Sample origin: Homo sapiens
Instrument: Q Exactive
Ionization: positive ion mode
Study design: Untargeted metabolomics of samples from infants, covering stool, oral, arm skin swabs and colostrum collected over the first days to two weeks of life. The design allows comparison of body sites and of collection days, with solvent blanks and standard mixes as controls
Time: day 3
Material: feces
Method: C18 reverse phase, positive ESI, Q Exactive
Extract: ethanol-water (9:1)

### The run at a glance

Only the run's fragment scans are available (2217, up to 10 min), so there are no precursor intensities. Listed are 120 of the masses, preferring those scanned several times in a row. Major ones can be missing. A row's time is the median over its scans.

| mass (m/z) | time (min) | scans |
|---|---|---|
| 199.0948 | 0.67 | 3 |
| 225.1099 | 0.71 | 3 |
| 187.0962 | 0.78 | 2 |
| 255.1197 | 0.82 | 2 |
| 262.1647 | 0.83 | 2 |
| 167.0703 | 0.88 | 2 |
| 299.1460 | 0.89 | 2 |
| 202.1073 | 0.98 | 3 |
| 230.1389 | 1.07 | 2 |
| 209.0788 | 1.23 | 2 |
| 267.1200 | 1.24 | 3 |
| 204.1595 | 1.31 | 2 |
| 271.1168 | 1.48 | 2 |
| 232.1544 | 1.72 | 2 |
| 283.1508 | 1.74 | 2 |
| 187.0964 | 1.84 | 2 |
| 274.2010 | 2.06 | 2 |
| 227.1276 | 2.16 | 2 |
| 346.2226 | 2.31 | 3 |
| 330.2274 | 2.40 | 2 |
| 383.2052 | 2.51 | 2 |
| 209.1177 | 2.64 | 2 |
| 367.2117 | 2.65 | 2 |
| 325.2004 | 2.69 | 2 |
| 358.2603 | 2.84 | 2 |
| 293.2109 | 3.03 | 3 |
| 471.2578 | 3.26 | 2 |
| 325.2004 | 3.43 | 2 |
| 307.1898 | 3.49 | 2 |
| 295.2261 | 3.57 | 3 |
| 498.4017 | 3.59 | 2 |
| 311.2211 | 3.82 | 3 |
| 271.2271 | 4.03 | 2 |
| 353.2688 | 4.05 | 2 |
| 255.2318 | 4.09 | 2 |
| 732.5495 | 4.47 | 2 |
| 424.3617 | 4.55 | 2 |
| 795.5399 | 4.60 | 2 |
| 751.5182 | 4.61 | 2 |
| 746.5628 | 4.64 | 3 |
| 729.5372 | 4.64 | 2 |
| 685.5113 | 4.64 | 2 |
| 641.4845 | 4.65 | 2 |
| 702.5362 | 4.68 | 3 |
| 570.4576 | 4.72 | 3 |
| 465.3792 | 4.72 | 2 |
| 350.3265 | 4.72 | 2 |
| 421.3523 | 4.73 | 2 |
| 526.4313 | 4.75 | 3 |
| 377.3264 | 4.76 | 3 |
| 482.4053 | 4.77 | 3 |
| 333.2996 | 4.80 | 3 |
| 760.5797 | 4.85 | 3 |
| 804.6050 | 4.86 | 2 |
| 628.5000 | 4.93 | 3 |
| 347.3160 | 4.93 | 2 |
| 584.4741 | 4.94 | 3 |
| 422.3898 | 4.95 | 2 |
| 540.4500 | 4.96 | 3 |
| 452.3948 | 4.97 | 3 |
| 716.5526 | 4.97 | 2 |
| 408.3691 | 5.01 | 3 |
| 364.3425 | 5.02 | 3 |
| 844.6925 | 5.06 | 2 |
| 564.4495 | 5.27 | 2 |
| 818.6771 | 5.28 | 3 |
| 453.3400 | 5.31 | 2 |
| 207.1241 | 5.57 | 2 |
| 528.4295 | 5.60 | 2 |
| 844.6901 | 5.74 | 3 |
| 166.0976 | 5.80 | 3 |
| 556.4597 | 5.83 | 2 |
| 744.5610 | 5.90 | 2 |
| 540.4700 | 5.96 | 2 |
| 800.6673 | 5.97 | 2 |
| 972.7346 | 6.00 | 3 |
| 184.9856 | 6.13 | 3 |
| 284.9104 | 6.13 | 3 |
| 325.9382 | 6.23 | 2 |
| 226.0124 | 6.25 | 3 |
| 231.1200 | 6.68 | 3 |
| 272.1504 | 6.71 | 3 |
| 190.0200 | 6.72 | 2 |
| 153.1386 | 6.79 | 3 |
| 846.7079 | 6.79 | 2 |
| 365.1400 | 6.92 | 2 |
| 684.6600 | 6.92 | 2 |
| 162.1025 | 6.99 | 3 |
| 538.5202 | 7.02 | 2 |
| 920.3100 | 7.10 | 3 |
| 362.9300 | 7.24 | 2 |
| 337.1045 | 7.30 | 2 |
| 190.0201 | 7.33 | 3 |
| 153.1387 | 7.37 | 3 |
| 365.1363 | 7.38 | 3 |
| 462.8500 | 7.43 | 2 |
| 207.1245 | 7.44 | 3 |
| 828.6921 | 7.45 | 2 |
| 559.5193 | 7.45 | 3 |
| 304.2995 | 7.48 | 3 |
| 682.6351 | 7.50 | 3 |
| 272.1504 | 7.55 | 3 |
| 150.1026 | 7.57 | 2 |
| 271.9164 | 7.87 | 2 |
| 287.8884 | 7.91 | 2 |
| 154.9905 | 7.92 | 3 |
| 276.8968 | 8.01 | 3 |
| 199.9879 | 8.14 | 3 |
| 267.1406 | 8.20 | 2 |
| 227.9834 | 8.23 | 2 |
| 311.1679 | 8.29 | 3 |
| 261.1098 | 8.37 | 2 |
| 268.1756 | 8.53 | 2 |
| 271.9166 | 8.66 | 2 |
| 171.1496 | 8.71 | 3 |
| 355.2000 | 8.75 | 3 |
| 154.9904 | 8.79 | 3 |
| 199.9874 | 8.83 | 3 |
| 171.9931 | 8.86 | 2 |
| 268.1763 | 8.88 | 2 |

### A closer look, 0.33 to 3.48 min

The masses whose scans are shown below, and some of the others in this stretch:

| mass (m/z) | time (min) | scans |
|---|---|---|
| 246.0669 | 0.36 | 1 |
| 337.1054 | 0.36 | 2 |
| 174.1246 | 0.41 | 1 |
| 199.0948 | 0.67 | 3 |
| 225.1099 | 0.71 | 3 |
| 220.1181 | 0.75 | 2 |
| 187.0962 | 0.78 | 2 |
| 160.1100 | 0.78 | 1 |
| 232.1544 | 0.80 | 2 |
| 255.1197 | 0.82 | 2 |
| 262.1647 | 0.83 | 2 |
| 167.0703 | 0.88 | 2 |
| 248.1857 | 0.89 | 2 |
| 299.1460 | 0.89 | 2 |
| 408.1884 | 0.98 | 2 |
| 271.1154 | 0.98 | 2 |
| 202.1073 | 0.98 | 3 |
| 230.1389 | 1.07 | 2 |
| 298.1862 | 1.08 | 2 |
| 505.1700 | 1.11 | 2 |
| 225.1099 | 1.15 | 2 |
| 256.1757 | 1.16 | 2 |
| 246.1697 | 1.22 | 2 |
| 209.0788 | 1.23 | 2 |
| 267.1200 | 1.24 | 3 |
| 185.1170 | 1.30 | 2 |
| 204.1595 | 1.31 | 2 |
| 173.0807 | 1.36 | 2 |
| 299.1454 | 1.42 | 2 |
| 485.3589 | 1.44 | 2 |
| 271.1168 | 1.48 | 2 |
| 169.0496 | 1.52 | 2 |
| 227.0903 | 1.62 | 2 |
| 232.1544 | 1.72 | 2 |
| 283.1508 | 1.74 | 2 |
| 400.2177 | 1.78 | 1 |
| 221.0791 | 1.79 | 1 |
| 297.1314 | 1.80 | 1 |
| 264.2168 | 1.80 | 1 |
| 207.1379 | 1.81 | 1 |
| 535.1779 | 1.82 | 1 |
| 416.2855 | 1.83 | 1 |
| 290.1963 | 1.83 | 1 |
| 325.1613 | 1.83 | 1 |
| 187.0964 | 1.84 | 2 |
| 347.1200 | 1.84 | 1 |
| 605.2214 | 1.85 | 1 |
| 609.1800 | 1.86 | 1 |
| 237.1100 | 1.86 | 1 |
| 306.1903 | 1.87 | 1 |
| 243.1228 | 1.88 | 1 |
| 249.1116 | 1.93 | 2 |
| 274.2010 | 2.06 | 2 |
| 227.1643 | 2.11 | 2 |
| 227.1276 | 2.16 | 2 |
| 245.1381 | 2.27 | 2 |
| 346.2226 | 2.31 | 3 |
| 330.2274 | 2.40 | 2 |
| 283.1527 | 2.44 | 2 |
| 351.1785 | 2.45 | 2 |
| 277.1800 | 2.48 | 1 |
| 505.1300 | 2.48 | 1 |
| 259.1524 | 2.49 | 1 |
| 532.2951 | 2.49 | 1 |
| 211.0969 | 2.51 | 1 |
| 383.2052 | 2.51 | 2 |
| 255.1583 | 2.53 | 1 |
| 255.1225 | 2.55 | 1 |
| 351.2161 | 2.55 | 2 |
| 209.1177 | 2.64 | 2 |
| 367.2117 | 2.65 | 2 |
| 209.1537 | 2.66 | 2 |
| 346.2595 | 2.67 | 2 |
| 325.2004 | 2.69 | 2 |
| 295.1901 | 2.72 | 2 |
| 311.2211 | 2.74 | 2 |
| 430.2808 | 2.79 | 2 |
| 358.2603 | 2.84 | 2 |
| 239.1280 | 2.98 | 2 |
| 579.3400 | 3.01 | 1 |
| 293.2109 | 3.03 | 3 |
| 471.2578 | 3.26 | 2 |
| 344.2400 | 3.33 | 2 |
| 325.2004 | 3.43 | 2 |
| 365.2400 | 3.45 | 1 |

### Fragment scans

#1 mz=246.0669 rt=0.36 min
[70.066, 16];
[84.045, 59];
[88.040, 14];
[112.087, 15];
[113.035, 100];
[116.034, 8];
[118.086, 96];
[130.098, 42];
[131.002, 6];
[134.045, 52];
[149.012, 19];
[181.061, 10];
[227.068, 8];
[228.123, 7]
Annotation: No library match. No formula scored well.

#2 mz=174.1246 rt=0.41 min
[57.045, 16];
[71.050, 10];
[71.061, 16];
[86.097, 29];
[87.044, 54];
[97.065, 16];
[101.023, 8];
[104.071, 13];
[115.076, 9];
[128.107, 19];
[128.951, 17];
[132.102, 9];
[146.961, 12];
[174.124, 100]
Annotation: Ion C7H16N3O2+, likely [M+H]+ of C7H15N3O2; structure open. This scan alone may not settle the call.
Chance of each structure for C7H15N3O2 [M+H]+: CN=C(NC)NCCCC(=O)O (in silico): 18% | not listed: 82%

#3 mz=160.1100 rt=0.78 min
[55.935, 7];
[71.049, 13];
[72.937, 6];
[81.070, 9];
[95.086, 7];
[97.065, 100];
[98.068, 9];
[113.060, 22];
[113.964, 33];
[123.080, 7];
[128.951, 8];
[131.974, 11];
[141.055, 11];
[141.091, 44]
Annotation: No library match. No formula scored well. Small ions: 95.086 C7H11+, 81.070 C6H9+.

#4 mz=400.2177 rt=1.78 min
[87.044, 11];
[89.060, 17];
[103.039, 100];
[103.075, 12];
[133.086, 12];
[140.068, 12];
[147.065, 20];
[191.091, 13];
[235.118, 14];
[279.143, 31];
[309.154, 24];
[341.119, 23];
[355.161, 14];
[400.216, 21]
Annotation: Ion C16H34NO10+, likely [M+NH4]+ of C16H30O10; structure open.
Chance of each structure for C16H30O10 [M+NH4]+: COC(=O)CCOCCOCCOCCOCCOCCOCC(=O)O: 14% | CCOC(=O)COCCOCCOCCOCCOCCOCC(=O)O (in silico): 11% | not listed: 75%

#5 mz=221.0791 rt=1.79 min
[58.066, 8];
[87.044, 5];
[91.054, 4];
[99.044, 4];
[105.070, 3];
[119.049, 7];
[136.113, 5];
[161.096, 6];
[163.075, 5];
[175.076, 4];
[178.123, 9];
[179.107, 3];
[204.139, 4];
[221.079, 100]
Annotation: Assigned ions: 119.049 C8H7O+, 87.044 C4H7O2+. Tentative composition C10H14NaO4+.

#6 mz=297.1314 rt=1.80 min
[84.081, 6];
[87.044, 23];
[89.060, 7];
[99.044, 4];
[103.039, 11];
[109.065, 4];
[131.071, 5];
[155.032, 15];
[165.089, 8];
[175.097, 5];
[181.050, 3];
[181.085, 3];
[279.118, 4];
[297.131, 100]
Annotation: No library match. No formula scored well. Mass differences fit C5H8O4 to 165.089. Small ions: 103.039 C4H7O3+, 89.060 C4H9O2+, 87.044 C4H7O2+, 84.081 C5H10N+.

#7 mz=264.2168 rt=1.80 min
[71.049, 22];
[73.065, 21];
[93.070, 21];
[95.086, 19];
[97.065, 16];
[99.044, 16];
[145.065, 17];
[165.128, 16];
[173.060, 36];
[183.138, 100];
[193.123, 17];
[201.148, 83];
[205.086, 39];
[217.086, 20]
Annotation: Peaks explained: 201.148 C11H21O3+, 183.138 C11H19O2+, 95.086 C7H11+, 93.070 C7H9+, 73.065 C4H9O+, 71.049 C4H7O+. Ion C13H30NO4+, likely [M+NH4]+ of C13H26O4; structure open.

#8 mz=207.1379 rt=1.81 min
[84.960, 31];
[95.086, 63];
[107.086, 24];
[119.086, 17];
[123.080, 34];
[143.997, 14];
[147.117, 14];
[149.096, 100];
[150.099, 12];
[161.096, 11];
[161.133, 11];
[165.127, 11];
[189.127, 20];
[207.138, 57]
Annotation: Fragment formulas: 149.096 C10H13O+, 95.086 C7H11+. Ion C13H19O2+, likely [M+H]+ of C13H18O2; structure open.
Chance of each structure for C13H18O2 [M+H]+: 3,5,5-trimethyl-4-[(E)-3-oxobut-1-enyl]cyclohex-3-en-1-one, CC(=O)C=CC1=C(C)CC(=O)CC1(C)C: 7% | 4-Oxo-b-ionone, CC(=O)C=CC1=C(C)C(=O)CCC1(C)C: 3% | not listed: 90%

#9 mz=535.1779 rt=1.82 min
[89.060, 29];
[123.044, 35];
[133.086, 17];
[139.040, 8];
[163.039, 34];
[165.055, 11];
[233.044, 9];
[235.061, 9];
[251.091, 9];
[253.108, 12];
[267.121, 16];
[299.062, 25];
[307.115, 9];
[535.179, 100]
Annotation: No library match. No formula scored well. Small ions: 139.040 C7H7O3+, 89.060 C4H9O2+.

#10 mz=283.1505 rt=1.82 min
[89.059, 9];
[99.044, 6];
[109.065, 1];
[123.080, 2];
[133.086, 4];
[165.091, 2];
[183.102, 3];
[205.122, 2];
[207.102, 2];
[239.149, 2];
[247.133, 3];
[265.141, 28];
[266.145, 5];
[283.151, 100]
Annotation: Tentative composition C13H24NaO5+. This scan alone may not settle the call.

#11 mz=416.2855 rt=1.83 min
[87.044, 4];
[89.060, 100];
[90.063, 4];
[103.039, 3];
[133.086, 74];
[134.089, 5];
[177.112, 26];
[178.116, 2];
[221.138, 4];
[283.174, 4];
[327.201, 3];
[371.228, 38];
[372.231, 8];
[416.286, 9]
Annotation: Assigned product ions: 133.086 C6H13O3+, 89.060 C4H9O2+. Ion C18H42NO9+, likely [M+NH4]+ of C18H38O9; structure open.
Chance of each structure for C18H38O9 [M+NH4]+: 3,6,9,12,15,18,21,24-octaoxahexacosan-1-ol, CCOCCOCCOCCOCCOCCOCCOCCOCCO: 41% | not listed: 59%

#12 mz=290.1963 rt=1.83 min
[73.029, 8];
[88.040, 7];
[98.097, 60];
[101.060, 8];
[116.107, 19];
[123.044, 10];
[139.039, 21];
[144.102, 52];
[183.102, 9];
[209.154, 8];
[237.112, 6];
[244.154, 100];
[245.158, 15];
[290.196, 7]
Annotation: Tentative composition C14H28NO5+. This scan alone may not settle the call.

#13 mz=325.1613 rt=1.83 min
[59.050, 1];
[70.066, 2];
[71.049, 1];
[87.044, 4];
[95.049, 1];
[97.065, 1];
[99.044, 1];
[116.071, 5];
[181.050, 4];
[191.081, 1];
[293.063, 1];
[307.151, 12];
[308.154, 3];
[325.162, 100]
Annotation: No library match. No formula scored well. Mass differences fit H2O to 307.151. Small ions: 116.071 C5H10NO2+, 87.044 C4H7O2+, 70.066 C4H8N+, 59.050 C3H7O+.

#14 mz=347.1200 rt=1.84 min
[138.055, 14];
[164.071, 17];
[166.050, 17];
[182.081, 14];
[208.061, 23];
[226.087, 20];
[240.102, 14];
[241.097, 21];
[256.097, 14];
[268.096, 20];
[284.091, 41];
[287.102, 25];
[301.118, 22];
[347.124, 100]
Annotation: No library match. No formula scored well.

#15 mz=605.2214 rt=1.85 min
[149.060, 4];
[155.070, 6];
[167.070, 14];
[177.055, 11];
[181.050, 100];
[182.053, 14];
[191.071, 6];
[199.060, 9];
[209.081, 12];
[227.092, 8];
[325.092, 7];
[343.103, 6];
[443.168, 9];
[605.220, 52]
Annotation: Tentatively Lyoniresinol 9'-glucoside, COc1cc(C2c3c(cc(OC)c(O)c3OC)CC(CO)C2COC2OC(CO)C(O)C(O)C2O)cc(OC)c1O or a related isomer (C28H38O13, [M+Na]+). This scan alone may not settle the call.
Chance of each structure for C28H38O13 [M+Na]+: Lyoniresinol 9'-glucoside, COc1cc(C2c3c(cc(OC)c(O)c3OC)CC(CO)C2COC2OC(CO)C(O)C(O)C2O)cc(OC)c1O: 20% | COc1cc(CC2COC(c3cc(OC)c(O)c(OC)c3)C2COC2OC(CO)C(O)C(O)C2O)cc(OC)c1O: 8% | Lyoniresinol 9-glucoside, COc1cc(C2c3c(cc(OC)c(O)c3OC)CC(COC3OC(CO)C(O)C(O)C3O)C2CO)cc(OC)c1O: 3% | not listed: 69%

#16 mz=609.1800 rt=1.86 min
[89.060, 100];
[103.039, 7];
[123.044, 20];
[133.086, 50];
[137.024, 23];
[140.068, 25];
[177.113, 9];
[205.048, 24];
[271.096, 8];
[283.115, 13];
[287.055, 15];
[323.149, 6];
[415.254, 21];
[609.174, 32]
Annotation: Tentative composition C28H33O15+. This scan alone may not settle the call.

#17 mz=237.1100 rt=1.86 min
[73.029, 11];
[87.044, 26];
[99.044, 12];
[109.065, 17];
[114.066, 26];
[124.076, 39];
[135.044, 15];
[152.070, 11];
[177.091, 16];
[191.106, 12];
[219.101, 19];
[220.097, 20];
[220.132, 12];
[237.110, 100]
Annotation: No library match. No formula scored well. Small ions: 87.044 C4H7O2+, 73.029 C3H5O2+.

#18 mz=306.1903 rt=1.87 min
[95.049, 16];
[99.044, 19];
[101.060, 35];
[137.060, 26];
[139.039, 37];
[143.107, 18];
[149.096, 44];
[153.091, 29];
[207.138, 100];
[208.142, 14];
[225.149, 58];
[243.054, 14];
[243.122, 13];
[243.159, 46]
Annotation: Fragment formulas: 225.149 C13H21O3+, 207.138 C13H19O2+. Ion C14H28NO6+, likely [M+NH4]+ of C14H24O6; structure open.

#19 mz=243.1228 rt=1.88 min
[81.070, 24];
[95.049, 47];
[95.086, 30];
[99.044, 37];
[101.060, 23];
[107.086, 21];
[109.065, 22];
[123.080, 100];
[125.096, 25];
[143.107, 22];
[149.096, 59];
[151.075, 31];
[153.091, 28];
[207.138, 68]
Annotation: Ion C12H19O5+, likely [M+H]+ of C12H18O5; structure open.

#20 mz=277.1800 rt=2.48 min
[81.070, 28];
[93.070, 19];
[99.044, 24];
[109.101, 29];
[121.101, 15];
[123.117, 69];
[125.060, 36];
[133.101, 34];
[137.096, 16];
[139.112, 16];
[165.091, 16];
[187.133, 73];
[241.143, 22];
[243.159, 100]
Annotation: Ion formula C17H25O3+; adduct and structure open.

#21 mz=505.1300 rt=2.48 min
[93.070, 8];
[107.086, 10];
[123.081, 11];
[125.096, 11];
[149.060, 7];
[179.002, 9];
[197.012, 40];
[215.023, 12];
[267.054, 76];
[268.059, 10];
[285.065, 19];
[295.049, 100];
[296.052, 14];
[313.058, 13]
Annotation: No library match. No formula scored well. Small ions: 107.086 C8H11+, 93.070 C7H9+.

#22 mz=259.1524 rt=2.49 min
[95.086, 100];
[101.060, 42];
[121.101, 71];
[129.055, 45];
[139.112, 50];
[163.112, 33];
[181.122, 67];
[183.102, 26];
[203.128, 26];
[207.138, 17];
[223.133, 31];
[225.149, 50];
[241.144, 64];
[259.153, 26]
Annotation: Assigned ions: 241.144 C13H21O4+, 181.122 C11H17O2+, 121.101 C9H13+, 95.086 C7H11+. Ion C13H23O5+, likely [M+H]+ of C13H22O5; structure open.
Chance of each structure for C13H22O5 [M+H]+: 10-(oxiran-2-ylmethoxy)-10-oxodecanoic acid, O=C(O)CCCCCCCCC(=O)OCC1CO1: 9% | O=C1CCCCCCCCC(=O)OCC(O)CO1 (in silico): 3% | not listed: 88%

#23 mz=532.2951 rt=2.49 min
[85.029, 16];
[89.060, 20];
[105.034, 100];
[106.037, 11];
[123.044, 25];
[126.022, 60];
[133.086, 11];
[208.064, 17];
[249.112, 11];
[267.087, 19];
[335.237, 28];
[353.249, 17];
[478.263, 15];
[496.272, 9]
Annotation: Peaks explained: 335.237 C24H31O+, 126.022 C2H8NO3S+, 123.044 C7H7O2+, 105.034 C7H5O+. Tentative composition C26H46NO8S+. Class: Steroids and steroid derivatives.
Chance of each structure for C26H45NO8S [M+H]+: CC(CCC(=O)NCCS(=O)(=O)O)C1CCC2(O)C3C(O)CC4CC(O)CC(O)C4(C)C3CCC12C: 21% | CCC12CCC(O)CC1C(O)C(O)C1C3CCC(C(C)CCC(=O)NCCS(=O)(=O)O)C3C(O)CC12: 6% | CC(CCC(=O)NCCS(=O)(=O)O)C1CCC2C3C(O)CC4C(O)C(O)CCC4(C)C3CC(O)C12C: 6% | CC(CC(O)C(=O)NCCS(=O)(=O)O)C1CC(O)C2C3C(O)CC4CC(O)CCC4(C)C3CCC12C: 4% | not listed: 63%

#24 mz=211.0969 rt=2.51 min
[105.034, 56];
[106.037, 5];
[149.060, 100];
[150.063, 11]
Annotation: Peaks explained: 149.060 C9H9O2+, 105.034 C7H5O+. Tentatively 2-(2-Hydroxyethoxy)ethyl benzoate, O=C(OCCOCCO)c1ccccc1 or a related isomer (C11H14O4, [M+H]+).
Chance of each structure for C11H14O4 [M+H]+: 2-(2-Hydroxyethoxy)ethyl benzoate, O=C(OCCOCCO)c1ccccc1: 44% | not listed: 56%

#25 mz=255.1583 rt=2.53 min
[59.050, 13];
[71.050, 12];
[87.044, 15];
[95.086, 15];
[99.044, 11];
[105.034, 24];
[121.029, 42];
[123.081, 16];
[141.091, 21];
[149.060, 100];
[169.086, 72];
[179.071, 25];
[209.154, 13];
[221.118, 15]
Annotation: Assigned ions: 169.086 C9H13O3+, 141.091 C8H13O2+, 121.029 C7H5O2+, 105.034 C7H5O+. Ion C14H23O4+, likely [M+H]+ of C14H22O4; structure open.

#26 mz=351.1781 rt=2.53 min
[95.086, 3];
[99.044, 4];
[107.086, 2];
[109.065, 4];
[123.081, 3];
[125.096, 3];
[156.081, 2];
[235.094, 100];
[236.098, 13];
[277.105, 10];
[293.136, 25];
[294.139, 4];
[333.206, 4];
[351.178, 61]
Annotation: Ion C17H28NaO6+, likely [M+Na]+ of C17H28O6; structure open.

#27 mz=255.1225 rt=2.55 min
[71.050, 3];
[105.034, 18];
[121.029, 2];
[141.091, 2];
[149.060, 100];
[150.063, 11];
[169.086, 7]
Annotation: [M+H]+ of C13H18O5, probably 2-[2-(2-hydroxyethoxy)ethoxy]ethyl benzoate, O=C(OCCOCCOCCO)c1ccccc1. Class: Benzene and substituted derivatives.
Chance of each structure for C13H18O5 [M+H]+: 2-[2-(2-hydroxyethoxy)ethoxy]ethyl benzoate, O=C(OCCOCCOCCO)c1ccccc1: 79% | not listed: 21%

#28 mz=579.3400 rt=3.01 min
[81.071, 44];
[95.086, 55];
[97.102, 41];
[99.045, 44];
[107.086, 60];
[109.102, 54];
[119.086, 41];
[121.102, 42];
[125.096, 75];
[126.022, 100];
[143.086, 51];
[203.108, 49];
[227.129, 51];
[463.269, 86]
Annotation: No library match. No formula scored well. Small ions: 143.086 C11H11+, 109.102 C8H13+, 107.086 C8H11+, 99.045 C5H7O2+, 95.086 C7H11+.

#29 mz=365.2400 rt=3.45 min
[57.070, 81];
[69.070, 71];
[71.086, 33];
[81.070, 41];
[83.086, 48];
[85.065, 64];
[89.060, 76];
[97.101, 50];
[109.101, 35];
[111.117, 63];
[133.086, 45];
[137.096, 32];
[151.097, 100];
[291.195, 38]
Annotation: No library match. No formula scored well. Small ions: 111.117 C8H15+, 97.101 C7H13+, 89.060 C4H9O2+, 69.070 C5H9+, 57.070 C4H9+.

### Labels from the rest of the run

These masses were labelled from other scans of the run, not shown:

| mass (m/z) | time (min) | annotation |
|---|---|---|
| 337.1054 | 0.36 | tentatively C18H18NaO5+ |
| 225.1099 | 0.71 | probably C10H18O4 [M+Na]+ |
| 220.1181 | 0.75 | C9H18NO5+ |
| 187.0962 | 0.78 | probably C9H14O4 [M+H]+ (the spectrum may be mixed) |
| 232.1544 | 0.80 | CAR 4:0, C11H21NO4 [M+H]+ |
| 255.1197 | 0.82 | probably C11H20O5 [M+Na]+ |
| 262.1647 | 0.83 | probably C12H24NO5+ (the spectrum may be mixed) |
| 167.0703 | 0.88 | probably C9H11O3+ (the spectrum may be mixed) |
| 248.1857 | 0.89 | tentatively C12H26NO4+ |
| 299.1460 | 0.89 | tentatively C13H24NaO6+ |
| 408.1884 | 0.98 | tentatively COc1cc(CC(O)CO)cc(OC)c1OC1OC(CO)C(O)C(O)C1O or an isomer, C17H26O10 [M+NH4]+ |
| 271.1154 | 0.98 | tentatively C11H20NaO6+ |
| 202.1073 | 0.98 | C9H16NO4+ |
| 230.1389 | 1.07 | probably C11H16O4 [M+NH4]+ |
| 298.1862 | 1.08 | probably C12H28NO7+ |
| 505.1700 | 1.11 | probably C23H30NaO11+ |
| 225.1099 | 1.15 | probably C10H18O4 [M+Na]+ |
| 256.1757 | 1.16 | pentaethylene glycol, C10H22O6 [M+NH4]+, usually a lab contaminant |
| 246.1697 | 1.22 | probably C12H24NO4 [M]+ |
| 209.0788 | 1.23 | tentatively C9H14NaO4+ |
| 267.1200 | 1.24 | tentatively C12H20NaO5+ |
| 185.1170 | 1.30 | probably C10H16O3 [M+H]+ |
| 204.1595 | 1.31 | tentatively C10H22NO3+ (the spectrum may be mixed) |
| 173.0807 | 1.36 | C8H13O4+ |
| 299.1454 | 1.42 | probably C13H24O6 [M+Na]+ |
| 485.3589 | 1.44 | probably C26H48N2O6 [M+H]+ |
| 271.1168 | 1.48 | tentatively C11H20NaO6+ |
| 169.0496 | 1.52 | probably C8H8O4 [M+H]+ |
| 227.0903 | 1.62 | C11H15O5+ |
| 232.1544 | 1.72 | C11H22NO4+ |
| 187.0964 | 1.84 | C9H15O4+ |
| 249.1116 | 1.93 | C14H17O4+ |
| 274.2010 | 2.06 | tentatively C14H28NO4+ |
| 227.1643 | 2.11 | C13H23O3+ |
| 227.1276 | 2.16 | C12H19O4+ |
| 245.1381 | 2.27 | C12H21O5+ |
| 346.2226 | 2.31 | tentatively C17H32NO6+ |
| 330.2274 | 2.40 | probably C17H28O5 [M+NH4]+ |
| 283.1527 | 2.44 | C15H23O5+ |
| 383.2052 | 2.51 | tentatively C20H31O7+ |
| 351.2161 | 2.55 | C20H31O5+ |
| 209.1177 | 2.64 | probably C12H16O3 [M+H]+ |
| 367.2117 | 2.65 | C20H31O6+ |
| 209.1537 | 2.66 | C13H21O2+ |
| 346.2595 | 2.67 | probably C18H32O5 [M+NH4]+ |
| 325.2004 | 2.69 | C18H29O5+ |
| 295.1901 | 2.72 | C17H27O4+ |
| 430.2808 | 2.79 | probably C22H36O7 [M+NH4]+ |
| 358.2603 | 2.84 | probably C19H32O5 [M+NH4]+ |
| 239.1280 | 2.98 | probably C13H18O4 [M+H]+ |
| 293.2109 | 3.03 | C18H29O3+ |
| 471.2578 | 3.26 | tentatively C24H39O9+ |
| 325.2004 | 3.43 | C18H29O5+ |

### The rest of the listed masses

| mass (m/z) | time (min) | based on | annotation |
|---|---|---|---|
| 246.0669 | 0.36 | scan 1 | unlabelled |
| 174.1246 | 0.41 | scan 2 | probably C7H15N3O2 [M+H]+ |
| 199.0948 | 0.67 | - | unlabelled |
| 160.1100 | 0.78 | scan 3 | unlabelled |
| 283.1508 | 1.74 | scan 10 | tentatively C13H24NaO5+ |
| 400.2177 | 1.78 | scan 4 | probably C16H30O10 [M+NH4]+ |
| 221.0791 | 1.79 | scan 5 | tentatively C10H14NaO4+ |
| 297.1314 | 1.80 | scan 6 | unlabelled |
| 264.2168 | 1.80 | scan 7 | probably C13H26O4 [M+NH4]+ |
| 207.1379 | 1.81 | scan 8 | probably C13H18O2 [M+H]+ |
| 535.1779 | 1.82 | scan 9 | unlabelled |
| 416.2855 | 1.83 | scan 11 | probably C18H38O9 [M+NH4]+, in a PEG-type series, so probably a contaminant |
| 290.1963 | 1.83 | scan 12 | tentatively C14H28NO5+ |
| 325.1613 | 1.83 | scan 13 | unlabelled |
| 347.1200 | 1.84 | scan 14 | unlabelled |
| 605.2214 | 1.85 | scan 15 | tentatively Lyoniresinol 9'-glucoside or an isomer, C28H38O13 [M+Na]+ |
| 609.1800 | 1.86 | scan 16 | tentatively C28H33O15+ |
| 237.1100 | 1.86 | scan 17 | unlabelled |
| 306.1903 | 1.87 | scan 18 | probably C14H24O6 [M+NH4]+ |
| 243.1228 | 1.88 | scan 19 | probably C12H18O5 [M+H]+ |
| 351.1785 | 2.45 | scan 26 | probably C17H28O6 [M+Na]+ |
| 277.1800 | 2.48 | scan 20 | C17H25O3+ |
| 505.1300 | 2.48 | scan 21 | unlabelled |
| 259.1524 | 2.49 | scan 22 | probably C13H22O5 [M+H]+ |
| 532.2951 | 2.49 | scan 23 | tentatively C26H46NO8S+ |
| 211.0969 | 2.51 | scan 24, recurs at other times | tentatively 2-(2-Hydroxyethoxy)ethyl benzoate or an isomer, C11H14O4 [M+H]+, usually a lab contaminant (perhaps background, or a peak's tail) |
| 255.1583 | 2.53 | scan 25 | probably C14H22O4 [M+H]+ |
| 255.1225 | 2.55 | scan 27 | likely 2-[2-(2-hydroxyethoxy)ethoxy]ethyl benzoate, C13H18O5 [M+H]+, usually a lab contaminant |
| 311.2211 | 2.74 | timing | probably [M+H-H2O]+ of the molecule that gives 346.2595 (C18H32O5) |
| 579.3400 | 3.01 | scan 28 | unlabelled |
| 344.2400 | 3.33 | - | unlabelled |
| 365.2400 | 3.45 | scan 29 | unlabelled |

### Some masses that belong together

- At 2.67 min, 2 masses probably come from one molecule, C18H32O5: 346.2595 [M+NH4]+ and 311.2211 [M+H-H2O]+.